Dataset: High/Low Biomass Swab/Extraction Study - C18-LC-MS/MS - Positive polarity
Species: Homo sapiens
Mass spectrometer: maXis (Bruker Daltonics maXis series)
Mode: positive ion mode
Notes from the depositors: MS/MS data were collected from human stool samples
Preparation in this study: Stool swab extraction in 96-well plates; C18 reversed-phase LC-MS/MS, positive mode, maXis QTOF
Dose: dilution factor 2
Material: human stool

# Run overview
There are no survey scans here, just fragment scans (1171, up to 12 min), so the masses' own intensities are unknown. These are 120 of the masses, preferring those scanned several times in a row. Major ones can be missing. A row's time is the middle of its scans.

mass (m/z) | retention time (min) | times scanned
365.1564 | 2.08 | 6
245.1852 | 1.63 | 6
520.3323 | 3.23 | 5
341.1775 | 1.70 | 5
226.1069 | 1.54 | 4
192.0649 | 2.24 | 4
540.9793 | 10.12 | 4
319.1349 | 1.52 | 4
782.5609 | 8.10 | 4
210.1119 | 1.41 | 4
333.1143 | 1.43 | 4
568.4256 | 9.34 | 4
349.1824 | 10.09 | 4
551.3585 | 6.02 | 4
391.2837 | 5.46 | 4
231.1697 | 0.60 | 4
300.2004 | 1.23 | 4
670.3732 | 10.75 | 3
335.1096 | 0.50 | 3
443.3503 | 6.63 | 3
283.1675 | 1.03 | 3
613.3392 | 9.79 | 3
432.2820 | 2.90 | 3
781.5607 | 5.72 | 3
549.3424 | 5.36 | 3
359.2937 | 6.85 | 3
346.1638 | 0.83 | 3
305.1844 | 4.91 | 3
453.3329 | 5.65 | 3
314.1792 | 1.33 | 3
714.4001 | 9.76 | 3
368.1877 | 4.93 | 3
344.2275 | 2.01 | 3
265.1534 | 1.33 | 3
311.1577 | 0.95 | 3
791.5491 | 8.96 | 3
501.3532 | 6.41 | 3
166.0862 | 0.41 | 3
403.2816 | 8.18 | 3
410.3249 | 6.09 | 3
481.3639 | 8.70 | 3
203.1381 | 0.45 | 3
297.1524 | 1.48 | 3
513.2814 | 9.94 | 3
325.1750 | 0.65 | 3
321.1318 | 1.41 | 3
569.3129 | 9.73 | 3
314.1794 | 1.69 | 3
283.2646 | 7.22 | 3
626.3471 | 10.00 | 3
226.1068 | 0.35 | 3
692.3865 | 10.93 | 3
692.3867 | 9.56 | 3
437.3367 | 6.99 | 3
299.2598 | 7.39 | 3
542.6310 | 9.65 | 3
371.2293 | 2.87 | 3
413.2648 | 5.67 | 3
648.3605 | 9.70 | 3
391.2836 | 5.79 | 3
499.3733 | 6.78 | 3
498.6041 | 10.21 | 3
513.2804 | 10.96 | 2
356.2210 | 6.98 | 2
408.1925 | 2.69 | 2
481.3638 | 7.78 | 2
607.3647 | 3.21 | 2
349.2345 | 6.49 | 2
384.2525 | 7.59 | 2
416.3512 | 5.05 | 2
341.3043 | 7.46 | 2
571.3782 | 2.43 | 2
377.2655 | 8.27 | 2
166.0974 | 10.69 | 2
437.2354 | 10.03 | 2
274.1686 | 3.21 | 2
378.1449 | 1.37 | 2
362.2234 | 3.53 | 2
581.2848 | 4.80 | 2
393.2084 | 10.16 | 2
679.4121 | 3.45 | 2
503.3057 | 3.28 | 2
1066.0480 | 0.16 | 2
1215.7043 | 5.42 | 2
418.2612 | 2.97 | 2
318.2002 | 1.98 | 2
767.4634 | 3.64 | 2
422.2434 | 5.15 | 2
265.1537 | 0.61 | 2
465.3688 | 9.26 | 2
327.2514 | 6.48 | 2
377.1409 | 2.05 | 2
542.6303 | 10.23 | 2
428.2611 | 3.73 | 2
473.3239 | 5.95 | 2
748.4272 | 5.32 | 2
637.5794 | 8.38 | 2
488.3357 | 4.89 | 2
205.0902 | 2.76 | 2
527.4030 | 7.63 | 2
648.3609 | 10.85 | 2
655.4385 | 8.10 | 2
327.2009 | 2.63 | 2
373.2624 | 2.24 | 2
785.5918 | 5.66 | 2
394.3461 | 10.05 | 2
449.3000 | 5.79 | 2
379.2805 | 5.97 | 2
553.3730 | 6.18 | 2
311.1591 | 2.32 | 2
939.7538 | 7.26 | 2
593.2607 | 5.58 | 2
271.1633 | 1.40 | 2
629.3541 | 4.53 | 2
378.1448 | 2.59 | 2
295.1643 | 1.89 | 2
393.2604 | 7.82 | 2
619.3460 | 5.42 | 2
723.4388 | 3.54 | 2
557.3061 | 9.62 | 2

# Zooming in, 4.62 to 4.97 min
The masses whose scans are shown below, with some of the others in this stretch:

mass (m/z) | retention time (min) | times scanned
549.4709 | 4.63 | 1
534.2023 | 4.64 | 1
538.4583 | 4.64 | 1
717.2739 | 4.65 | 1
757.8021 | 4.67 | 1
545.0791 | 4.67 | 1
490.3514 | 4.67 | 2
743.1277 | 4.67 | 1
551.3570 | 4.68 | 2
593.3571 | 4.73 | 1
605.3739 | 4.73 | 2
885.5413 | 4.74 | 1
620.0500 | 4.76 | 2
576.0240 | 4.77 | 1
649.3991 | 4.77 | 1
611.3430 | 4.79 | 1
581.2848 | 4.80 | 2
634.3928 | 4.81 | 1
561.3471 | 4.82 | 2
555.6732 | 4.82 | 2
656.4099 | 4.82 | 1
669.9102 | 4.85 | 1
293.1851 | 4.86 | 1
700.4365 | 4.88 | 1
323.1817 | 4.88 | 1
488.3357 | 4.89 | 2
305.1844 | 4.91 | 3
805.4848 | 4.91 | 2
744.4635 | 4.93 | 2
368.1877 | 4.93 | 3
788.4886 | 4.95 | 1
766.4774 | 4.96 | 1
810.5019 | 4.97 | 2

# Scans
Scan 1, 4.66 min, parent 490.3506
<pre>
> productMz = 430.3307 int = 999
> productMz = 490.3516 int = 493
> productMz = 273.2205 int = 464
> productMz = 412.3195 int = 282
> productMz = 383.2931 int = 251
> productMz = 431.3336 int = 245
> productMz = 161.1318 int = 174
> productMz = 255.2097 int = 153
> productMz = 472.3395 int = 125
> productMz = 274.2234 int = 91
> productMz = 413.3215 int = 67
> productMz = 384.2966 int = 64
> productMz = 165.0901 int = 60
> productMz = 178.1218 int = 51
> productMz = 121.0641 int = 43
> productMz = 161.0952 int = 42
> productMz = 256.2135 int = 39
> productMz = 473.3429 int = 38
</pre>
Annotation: Likely formula C29H47NO5 ([M+H]+, ion C29H48NO5+). Likely class: Steroids and steroid derivatives.
Chance of each structure for C29H47NO5 [M+H]+:
0.15 CC(=O)OC1CC(CO)CNC12OC1CC3C4CCC5CC(O)CCC5(C)C4CCC3(C)C1C2C (in silico)
0.03 CC(=O)OC1CCC2(C)C(CCC3C2CCC2(C)C3CC3OC4(NCC(CO)CC4O)C(C)C32)C1 (in silico)
0.82 something else
Peak assignments:
490.3516 precursor
472.3395 C29H46NO4+ (loss of H2O)
430.3307 C27H44NO3+ (loss of C2H4O2)
412.3195 C27H42NO2+ (loss of C2H6O3)
383.2931 C26H39O2+
273.2205 C19H29O+
255.2097 C19H27+
178.1218 C11H16NO+
165.0901 C10H13O2+
161.1318 C12H17+
161.0952 C11H13O+
121.0641 C8H9O+

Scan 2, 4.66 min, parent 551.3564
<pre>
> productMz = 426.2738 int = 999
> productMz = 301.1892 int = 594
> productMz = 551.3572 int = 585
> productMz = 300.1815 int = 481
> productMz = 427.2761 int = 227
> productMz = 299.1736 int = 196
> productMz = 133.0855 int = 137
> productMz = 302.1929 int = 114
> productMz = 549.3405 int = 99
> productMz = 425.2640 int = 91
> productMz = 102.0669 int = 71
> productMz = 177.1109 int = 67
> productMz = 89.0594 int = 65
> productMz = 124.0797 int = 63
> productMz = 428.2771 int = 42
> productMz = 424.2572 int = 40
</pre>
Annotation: Tentative composition C32H47N4O4+.
Peak assignments:
551.3572 precursor
426.2738 C25H36N3O3+
424.2572 C25H34N3O3+
301.1892 C18H25N2O2+
300.1815 C18H24N2O2+•
299.1736 C18H23N2O2+

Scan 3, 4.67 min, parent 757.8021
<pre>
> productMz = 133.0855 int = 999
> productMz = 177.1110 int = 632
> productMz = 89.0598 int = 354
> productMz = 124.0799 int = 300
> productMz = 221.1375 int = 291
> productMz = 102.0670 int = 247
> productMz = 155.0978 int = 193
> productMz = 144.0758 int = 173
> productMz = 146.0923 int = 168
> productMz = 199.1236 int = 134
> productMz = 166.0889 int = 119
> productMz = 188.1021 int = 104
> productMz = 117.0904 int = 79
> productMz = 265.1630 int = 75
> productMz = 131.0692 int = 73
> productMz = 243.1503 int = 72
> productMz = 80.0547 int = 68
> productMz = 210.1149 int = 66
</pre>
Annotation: Small ions: 144.0758 C5H10N3O2+, 133.0855 C6H13O3+, 89.0598 C4H9O2+. Possible markers: 133.0855 (polyethylene glycol unit), 89.0598 (polyethylene glycol unit).

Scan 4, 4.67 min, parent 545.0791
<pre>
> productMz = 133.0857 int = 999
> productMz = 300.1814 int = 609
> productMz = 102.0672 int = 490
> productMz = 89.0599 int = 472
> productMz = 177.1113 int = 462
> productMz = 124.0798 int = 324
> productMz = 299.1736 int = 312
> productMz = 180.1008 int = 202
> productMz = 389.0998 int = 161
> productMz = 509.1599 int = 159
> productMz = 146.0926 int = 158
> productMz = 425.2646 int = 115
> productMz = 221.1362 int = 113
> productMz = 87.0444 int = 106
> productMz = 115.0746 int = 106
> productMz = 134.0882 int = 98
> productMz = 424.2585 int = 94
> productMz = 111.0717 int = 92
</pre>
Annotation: Small ions: 133.0857 C6H13O3+, 89.0599 C4H9O2+, 87.0444 C4H7O2+. Possible markers: 133.0857 (polyethylene glycol unit), 89.0599 (polyethylene glycol unit).

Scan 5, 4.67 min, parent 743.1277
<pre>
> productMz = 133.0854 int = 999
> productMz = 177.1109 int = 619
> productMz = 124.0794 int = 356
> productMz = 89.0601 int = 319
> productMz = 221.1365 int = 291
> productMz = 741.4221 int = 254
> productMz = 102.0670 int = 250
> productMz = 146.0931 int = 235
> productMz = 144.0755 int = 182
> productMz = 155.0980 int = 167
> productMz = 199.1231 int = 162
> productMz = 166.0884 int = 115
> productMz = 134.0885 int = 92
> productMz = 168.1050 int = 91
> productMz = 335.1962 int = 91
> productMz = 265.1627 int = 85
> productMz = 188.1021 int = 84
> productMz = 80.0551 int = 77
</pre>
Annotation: Small ions: 144.0755 C5H10N3O2+, 133.0854 C6H13O3+, 89.0601 C4H9O2+. Possible markers: 133.0854 (polyethylene glycol unit), 89.0601 (polyethylene glycol unit).

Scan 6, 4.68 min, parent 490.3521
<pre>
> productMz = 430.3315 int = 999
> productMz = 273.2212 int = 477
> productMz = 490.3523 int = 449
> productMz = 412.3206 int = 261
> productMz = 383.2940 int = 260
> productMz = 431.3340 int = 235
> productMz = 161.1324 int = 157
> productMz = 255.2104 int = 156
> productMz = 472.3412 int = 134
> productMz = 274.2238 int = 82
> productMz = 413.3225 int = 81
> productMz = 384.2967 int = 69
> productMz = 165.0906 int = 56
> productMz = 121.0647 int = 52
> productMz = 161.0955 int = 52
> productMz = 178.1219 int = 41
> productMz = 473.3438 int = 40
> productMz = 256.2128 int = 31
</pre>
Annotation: Likely formula C29H47NO5 ([M+H]+, ion C29H48NO5+). Likely class: Steroids and steroid derivatives.
Chance of each structure for C29H47NO5 [M+H]+:
0.15 CC(=O)OC1CC(CO)CNC12OC1CC3C4CCC5CC(O)CCC5(C)C4CCC3(C)C1C2C (in silico)
0.03 CC(=O)OC1CCC2(C)C(CCC3C2CCC2(C)C3CC3OC4(NCC(CO)CC4O)C(C)C32)C1 (in silico)
0.82 something else
Peak assignments:
490.3523 precursor
472.3412 C29H46NO4+ (loss of H2O)
430.3315 C27H44NO3+ (loss of C2H4O2)
412.3206 C27H42NO2+ (loss of C2H6O3)
383.2940 C26H39O2+
273.2212 C19H29O+
255.2104 C19H27+
178.1219 C11H16NO+
165.0906 C10H13O2+
161.1324 C12H17+
161.0955 C11H13O+
121.0647 C8H9O+

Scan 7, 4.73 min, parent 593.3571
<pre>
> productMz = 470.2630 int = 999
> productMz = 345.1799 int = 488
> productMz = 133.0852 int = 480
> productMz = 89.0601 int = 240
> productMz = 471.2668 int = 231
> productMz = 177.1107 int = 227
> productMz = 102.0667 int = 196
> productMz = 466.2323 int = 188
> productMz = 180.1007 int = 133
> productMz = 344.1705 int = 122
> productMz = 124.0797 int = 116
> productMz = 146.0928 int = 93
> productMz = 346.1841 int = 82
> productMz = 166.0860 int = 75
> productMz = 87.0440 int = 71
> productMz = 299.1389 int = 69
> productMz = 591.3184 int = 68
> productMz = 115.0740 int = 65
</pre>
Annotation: Small ions: 89.0601 C4H9O2+, 87.0440 C4H7O2+. Possible markers: 89.0601 (polyethylene glycol unit).

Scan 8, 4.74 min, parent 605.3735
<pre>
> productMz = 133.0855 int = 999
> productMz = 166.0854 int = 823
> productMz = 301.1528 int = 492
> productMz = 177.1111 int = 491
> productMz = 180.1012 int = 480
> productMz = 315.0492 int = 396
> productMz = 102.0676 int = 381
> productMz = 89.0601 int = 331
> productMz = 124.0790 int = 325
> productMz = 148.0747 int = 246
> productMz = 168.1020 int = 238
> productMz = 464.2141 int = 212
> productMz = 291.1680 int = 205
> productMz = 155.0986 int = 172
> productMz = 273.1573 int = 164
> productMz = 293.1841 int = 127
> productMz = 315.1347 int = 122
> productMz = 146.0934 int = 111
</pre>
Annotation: Small ions: 168.1020 C9H14NO2+, 133.0855 C6H13O3+, 89.0601 C4H9O2+. Possible markers: 133.0855 (polyethylene glycol unit), 89.0601 (polyethylene glycol unit).

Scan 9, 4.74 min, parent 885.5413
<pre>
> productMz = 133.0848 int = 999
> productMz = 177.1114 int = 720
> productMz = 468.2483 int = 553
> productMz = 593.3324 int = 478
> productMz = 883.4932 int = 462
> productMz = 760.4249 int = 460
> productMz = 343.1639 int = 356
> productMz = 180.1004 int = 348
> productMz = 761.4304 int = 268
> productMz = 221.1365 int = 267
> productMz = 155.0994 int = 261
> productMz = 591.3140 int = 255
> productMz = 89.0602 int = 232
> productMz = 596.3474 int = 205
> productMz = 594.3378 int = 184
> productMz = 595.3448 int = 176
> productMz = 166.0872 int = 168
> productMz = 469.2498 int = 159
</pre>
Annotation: Unassigned.

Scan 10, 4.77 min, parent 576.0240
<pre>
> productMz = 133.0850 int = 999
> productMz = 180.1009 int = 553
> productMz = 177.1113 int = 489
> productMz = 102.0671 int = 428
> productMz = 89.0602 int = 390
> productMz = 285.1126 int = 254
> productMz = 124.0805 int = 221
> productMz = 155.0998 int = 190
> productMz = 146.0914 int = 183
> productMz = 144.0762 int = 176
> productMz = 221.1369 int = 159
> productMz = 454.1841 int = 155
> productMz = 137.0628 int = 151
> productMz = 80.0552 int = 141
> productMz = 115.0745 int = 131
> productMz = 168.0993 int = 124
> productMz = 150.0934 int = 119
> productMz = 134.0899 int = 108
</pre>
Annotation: Small ions: 146.0914 C5H12N3O2+, 144.0762 C5H10N3O2+.

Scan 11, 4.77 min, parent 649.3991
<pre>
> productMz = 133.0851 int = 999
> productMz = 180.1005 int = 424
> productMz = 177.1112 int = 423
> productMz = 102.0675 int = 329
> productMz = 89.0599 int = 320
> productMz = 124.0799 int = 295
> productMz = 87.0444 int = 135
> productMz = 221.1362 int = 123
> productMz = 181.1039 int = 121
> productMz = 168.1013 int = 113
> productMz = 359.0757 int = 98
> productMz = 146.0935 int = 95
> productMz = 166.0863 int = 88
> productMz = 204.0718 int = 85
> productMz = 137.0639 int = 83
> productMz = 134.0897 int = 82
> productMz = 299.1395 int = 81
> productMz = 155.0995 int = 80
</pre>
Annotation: Small ions: 166.0863 C9H12NO2+, 89.0599 C4H9O2+, 87.0444 C4H7O2+. Possible markers: 89.0599 (polyethylene glycol unit).

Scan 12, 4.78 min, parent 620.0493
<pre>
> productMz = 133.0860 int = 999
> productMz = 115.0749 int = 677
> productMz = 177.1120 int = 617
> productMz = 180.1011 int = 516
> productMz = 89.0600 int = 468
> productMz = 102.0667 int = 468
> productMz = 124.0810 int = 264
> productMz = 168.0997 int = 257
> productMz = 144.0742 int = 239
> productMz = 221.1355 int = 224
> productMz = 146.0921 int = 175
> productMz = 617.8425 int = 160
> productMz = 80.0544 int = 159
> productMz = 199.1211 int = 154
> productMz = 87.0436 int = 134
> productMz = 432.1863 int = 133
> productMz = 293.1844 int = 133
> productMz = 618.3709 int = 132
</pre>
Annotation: Small ions: 133.0860 C6H13O3+, 115.0749 C6H11O2+, 89.0600 C4H9O2+, 87.0436 C4H7O2+. Possible markers: 133.0860 (polyethylene glycol unit), 89.0600 (polyethylene glycol unit).

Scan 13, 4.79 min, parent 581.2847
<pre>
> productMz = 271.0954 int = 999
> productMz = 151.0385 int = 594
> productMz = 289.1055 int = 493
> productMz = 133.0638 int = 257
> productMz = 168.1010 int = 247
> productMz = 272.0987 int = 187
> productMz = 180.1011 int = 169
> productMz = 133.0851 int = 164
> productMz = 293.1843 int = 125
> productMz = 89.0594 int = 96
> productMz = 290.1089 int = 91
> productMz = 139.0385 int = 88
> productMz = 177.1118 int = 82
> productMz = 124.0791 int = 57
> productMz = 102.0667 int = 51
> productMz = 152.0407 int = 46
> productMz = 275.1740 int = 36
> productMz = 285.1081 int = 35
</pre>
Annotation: Ranked ion formulas (unconfirmed): C32H41N2O8+, score 0.24. Small ions: 139.0385 C7H7O3+, 89.0594 C4H9O2+.

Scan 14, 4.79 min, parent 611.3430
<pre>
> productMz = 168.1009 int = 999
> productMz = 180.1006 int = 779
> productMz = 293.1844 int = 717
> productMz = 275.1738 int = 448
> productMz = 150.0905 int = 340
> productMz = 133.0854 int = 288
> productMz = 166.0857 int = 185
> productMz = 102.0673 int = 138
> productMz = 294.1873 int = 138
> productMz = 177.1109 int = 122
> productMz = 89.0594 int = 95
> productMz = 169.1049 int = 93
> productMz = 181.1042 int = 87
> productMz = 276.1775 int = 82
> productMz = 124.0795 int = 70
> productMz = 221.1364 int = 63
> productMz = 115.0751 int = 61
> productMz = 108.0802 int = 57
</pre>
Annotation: Tentative composition C33H47N4O7+. Likely class: Tetrapyrroles and derivatives.
Peak assignments:
293.1844 C16H25N2O3+
275.1738 C16H23N2O2+
180.1006 C10H14NO2+
168.1009 C9H14NO2+
166.0857 C9H12NO2+
150.0905 C9H12NO+
115.0751 C6H11O2+
108.0802 C7H10N+

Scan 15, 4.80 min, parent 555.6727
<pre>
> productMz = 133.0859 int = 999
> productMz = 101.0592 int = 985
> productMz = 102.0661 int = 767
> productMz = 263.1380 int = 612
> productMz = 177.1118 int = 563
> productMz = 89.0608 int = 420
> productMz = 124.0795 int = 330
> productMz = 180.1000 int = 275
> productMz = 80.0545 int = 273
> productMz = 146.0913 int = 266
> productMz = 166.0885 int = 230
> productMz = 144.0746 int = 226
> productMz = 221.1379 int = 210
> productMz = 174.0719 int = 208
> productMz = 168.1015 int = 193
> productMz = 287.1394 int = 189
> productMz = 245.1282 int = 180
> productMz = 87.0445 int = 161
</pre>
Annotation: Small ions: 146.0913 C5H12N3O2+, 133.0859 C6H13O3+, 101.0592 C5H9O2+, 87.0445 C4H7O2+. Possible markers: 133.0859 (polyethylene glycol unit).

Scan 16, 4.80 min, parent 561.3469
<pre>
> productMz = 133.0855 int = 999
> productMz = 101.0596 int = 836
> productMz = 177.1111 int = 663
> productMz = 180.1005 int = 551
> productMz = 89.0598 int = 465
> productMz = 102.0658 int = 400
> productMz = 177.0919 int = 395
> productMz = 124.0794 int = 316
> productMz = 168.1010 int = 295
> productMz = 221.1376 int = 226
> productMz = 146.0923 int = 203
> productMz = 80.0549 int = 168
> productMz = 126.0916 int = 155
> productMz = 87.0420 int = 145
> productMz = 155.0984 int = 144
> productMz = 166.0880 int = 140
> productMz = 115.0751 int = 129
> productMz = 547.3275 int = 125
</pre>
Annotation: Small ions: 133.0855 C6H13O3+, 126.0916 C7H12NO+, 115.0751 C6H11O2+, 101.0596 C5H9O2+, 89.0598 C4H9O2+. Possible markers: 133.0855 (polyethylene glycol unit), 89.0598 (polyethylene glycol unit).

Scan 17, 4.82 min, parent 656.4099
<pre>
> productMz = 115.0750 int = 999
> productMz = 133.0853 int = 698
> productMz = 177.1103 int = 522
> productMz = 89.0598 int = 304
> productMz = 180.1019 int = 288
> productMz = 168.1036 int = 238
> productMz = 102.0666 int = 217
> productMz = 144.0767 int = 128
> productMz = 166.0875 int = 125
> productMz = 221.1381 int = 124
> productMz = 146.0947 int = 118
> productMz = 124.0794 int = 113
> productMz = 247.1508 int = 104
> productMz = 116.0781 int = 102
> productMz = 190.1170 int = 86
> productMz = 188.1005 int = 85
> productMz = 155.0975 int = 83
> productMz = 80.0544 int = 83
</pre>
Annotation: Small ions: 133.0853 C6H13O3+, 115.0750 C6H11O2+, 89.0598 C4H9O2+. Possible markers: 133.0853 (polyethylene glycol unit), 89.0598 (polyethylene glycol unit).

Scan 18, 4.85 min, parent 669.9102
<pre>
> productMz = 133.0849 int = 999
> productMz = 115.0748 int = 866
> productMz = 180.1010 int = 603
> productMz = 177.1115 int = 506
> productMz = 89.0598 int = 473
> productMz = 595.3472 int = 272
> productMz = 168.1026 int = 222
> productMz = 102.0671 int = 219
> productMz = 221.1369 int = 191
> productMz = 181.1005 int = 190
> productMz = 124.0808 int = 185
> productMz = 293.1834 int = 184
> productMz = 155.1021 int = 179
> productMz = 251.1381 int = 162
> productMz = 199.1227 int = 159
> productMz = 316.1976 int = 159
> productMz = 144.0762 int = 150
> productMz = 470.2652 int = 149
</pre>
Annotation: Small ions: 144.0762 C5H10N3O2+, 115.0748 C6H11O2+, 89.0598 C4H9O2+. Possible markers: 89.0598 (polyethylene glycol unit).

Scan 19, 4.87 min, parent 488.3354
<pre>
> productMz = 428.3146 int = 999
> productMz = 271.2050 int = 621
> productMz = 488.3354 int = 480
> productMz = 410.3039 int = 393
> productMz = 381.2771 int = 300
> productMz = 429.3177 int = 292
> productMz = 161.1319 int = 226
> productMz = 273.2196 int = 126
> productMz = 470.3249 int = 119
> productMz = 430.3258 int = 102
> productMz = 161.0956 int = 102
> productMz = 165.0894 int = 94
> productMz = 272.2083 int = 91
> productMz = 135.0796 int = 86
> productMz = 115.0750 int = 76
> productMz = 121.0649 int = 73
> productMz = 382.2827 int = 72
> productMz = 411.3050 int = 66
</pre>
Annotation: Likely formula C29H45NO5 ([M+H]+, ion C29H46NO5+). Likely class: Steroids and steroid derivatives.
Peak assignments:
488.3354 precursor
470.3249 C29H44NO4+ (loss of H2O)
428.3146 C27H42NO3+ (loss of C2H4O2)
410.3039 C27H40NO2+ (loss of C2H6O3)
381.2771 C26H37O2+
273.2196 C19H29O+
271.2050 C19H27O+
165.0894 C10H13O2+
161.1319 C12H17+
161.0956 C11H13O+
135.0796 C9H11O+
121.0649 C8H9O+
115.0750 C6H11O2+

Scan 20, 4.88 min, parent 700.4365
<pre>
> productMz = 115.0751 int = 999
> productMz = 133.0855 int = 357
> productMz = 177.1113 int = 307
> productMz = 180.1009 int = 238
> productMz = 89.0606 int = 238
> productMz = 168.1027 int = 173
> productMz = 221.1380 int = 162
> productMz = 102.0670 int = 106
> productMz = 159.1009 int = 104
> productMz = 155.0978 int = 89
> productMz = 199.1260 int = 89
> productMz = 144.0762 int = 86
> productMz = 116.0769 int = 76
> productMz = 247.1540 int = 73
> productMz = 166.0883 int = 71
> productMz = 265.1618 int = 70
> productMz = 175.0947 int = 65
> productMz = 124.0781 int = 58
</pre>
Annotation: Small ions: 159.1009 C8H15O3+, 144.0762 C5H10N3O2+, 133.0855 C6H13O3+, 115.0751 C6H11O2+. Possible markers: 133.0855 (polyethylene glycol unit).

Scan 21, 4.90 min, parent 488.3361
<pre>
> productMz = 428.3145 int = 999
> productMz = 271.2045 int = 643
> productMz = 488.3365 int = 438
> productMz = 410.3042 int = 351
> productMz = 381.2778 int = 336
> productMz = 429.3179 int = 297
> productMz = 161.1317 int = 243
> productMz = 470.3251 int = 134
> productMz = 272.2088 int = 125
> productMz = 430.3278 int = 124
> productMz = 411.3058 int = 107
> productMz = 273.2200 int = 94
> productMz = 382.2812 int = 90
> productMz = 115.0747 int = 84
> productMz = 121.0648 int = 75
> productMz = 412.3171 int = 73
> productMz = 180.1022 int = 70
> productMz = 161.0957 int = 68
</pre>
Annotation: Likely formula C29H45NO5 ([M+H]+, ion C29H46NO5+). Likely class: Steroids and steroid derivatives.
Peak assignments:
488.3365 precursor
470.3251 C29H44NO4+ (loss of H2O)
428.3145 C27H42NO3+ (loss of C2H4O2)
410.3042 C27H40NO2+ (loss of C2H6O3)
381.2778 C26H37O2+
273.2200 C19H29O+
271.2045 C19H27O+
180.1022 C10H14NO2+
161.1317 C12H17+
161.0957 C11H13O+
121.0648 C8H9O+
115.0747 C6H11O2+

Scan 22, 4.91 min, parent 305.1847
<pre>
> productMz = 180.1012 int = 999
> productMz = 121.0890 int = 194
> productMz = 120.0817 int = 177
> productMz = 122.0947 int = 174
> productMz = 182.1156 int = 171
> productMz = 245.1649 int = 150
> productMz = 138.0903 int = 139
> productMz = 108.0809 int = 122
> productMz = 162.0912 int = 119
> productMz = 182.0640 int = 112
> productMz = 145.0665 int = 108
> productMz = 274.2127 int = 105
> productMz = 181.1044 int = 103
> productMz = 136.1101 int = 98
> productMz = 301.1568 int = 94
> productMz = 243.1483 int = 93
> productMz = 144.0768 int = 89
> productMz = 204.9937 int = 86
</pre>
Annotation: Tentative composition C17H25N2O3+.
Peak assignments:
245.1649 C15H21N2O+ (loss of C2H4O2)
243.1483 C15H19N2O+ (loss of C2H6O2)
180.1012 C10H14NO2+
162.0912 C10H12NO+
138.0903 C8H12NO+
121.0890 C8H11N+•
108.0809 C7H10N+

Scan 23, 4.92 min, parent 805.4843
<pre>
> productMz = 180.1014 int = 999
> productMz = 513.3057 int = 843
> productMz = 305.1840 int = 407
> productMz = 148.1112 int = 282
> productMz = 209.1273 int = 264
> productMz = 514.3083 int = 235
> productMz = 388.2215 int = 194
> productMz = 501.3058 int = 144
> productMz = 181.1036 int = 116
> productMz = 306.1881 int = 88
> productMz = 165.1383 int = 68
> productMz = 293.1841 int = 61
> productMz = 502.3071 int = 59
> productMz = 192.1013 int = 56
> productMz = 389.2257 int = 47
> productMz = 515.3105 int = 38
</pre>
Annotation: Small ions: 165.1383 C10H17N2+, 148.1112 C10H14N+.

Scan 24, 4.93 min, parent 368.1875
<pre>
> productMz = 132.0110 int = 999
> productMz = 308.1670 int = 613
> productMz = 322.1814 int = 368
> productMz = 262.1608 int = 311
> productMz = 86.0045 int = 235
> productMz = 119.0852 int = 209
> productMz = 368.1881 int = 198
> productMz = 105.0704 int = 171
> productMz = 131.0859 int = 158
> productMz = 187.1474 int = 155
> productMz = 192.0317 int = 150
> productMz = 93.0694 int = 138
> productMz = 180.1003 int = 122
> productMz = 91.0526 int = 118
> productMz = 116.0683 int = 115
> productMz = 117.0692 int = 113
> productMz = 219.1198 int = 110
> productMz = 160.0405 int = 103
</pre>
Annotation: Likely formula C19H29NO4S ([M+H]+, ion C19H30NO4S+).
Peak assignments:
368.1881 precursor
322.1814 C18H28NO2S+ (loss of CH2O2)
308.1670 C17H26NO2S+ (loss of C2H4O2)
262.1608 C16H24NS+
219.1198 C14H19S+
192.0317 C6H10NO4S+
187.1474 C14H19+
180.1003 C10H14NO2+
132.0110 C4H6NO2S+
131.0859 C10H11+
119.0852 C9H11+
117.0692 C9H9+
105.0704 C8H9+
93.0694 C7H9+

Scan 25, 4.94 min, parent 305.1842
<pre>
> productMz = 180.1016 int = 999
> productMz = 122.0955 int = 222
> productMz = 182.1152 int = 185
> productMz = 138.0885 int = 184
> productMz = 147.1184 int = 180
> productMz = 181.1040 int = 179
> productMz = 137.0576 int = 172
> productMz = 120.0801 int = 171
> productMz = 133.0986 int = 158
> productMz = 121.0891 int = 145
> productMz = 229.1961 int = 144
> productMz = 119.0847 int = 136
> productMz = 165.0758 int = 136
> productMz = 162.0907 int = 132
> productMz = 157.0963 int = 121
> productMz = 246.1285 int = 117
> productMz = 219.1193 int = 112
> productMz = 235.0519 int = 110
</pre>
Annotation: Small ions: 122.0955 C8H12N+, 120.0801 C8H10N+, 119.0847 C9H11+. Possible markers: 120.0801 (phenylalanine immonium).

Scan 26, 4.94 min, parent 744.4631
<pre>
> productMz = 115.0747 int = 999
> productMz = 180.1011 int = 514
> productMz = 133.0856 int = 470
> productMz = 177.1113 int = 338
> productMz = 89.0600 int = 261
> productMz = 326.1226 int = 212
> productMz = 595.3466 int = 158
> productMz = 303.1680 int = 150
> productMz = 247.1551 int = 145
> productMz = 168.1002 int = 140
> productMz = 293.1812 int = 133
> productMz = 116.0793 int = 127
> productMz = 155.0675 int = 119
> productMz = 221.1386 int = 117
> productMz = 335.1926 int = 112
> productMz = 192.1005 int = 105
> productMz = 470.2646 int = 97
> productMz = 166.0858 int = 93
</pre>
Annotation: Small ions: 133.0856 C6H13O3+, 89.0600 C4H9O2+. Possible markers: 133.0856 (polyethylene glycol unit), 89.0600 (polyethylene glycol unit).

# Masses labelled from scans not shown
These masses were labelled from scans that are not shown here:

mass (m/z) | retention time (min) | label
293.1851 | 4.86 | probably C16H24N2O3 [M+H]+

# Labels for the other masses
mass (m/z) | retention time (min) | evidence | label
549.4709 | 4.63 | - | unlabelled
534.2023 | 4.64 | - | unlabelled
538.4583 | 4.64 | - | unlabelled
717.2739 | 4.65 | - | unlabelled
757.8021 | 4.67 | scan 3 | unlabelled
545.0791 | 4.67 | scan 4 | unlabelled
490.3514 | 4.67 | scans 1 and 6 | probably C29H47NO5 [M+H]+
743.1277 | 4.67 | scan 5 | unlabelled
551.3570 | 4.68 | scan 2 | tentatively C32H47N4O4+
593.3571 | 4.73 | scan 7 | unlabelled
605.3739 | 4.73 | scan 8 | unlabelled
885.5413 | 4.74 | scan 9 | unlabelled
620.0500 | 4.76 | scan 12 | unlabelled
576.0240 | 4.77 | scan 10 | unlabelled
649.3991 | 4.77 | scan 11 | unlabelled
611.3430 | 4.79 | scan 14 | tentatively C33H47N4O7+
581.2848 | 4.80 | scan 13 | unlabelled
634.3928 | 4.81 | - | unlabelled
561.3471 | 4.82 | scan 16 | unlabelled
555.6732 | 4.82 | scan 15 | unlabelled
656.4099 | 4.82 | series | probably an ethoxylated polymer, in a series 44.026 Da apart in neutral mass
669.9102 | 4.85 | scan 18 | unlabelled
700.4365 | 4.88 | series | probably an ethoxylated polymer, in a series 44.026 Da apart in neutral mass
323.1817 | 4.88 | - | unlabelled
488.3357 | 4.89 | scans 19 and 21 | probably C29H45NO5 [M+H]+
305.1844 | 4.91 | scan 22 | tentatively C17H25N2O3+
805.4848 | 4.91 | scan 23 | unlabelled
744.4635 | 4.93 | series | probably an ethoxylated polymer, in a series 44.026 Da apart in neutral mass
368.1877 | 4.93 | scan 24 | probably C19H29NO4S [M+H]+
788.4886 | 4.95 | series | probably an ethoxylated polymer, in a series 44.026 Da apart in neutral mass
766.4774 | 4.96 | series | probably an ethoxylated polymer, in a series 44.026 Da apart in neutral mass
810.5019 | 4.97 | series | probably an ethoxylated polymer, in a series 44.026 Da apart in neutral mass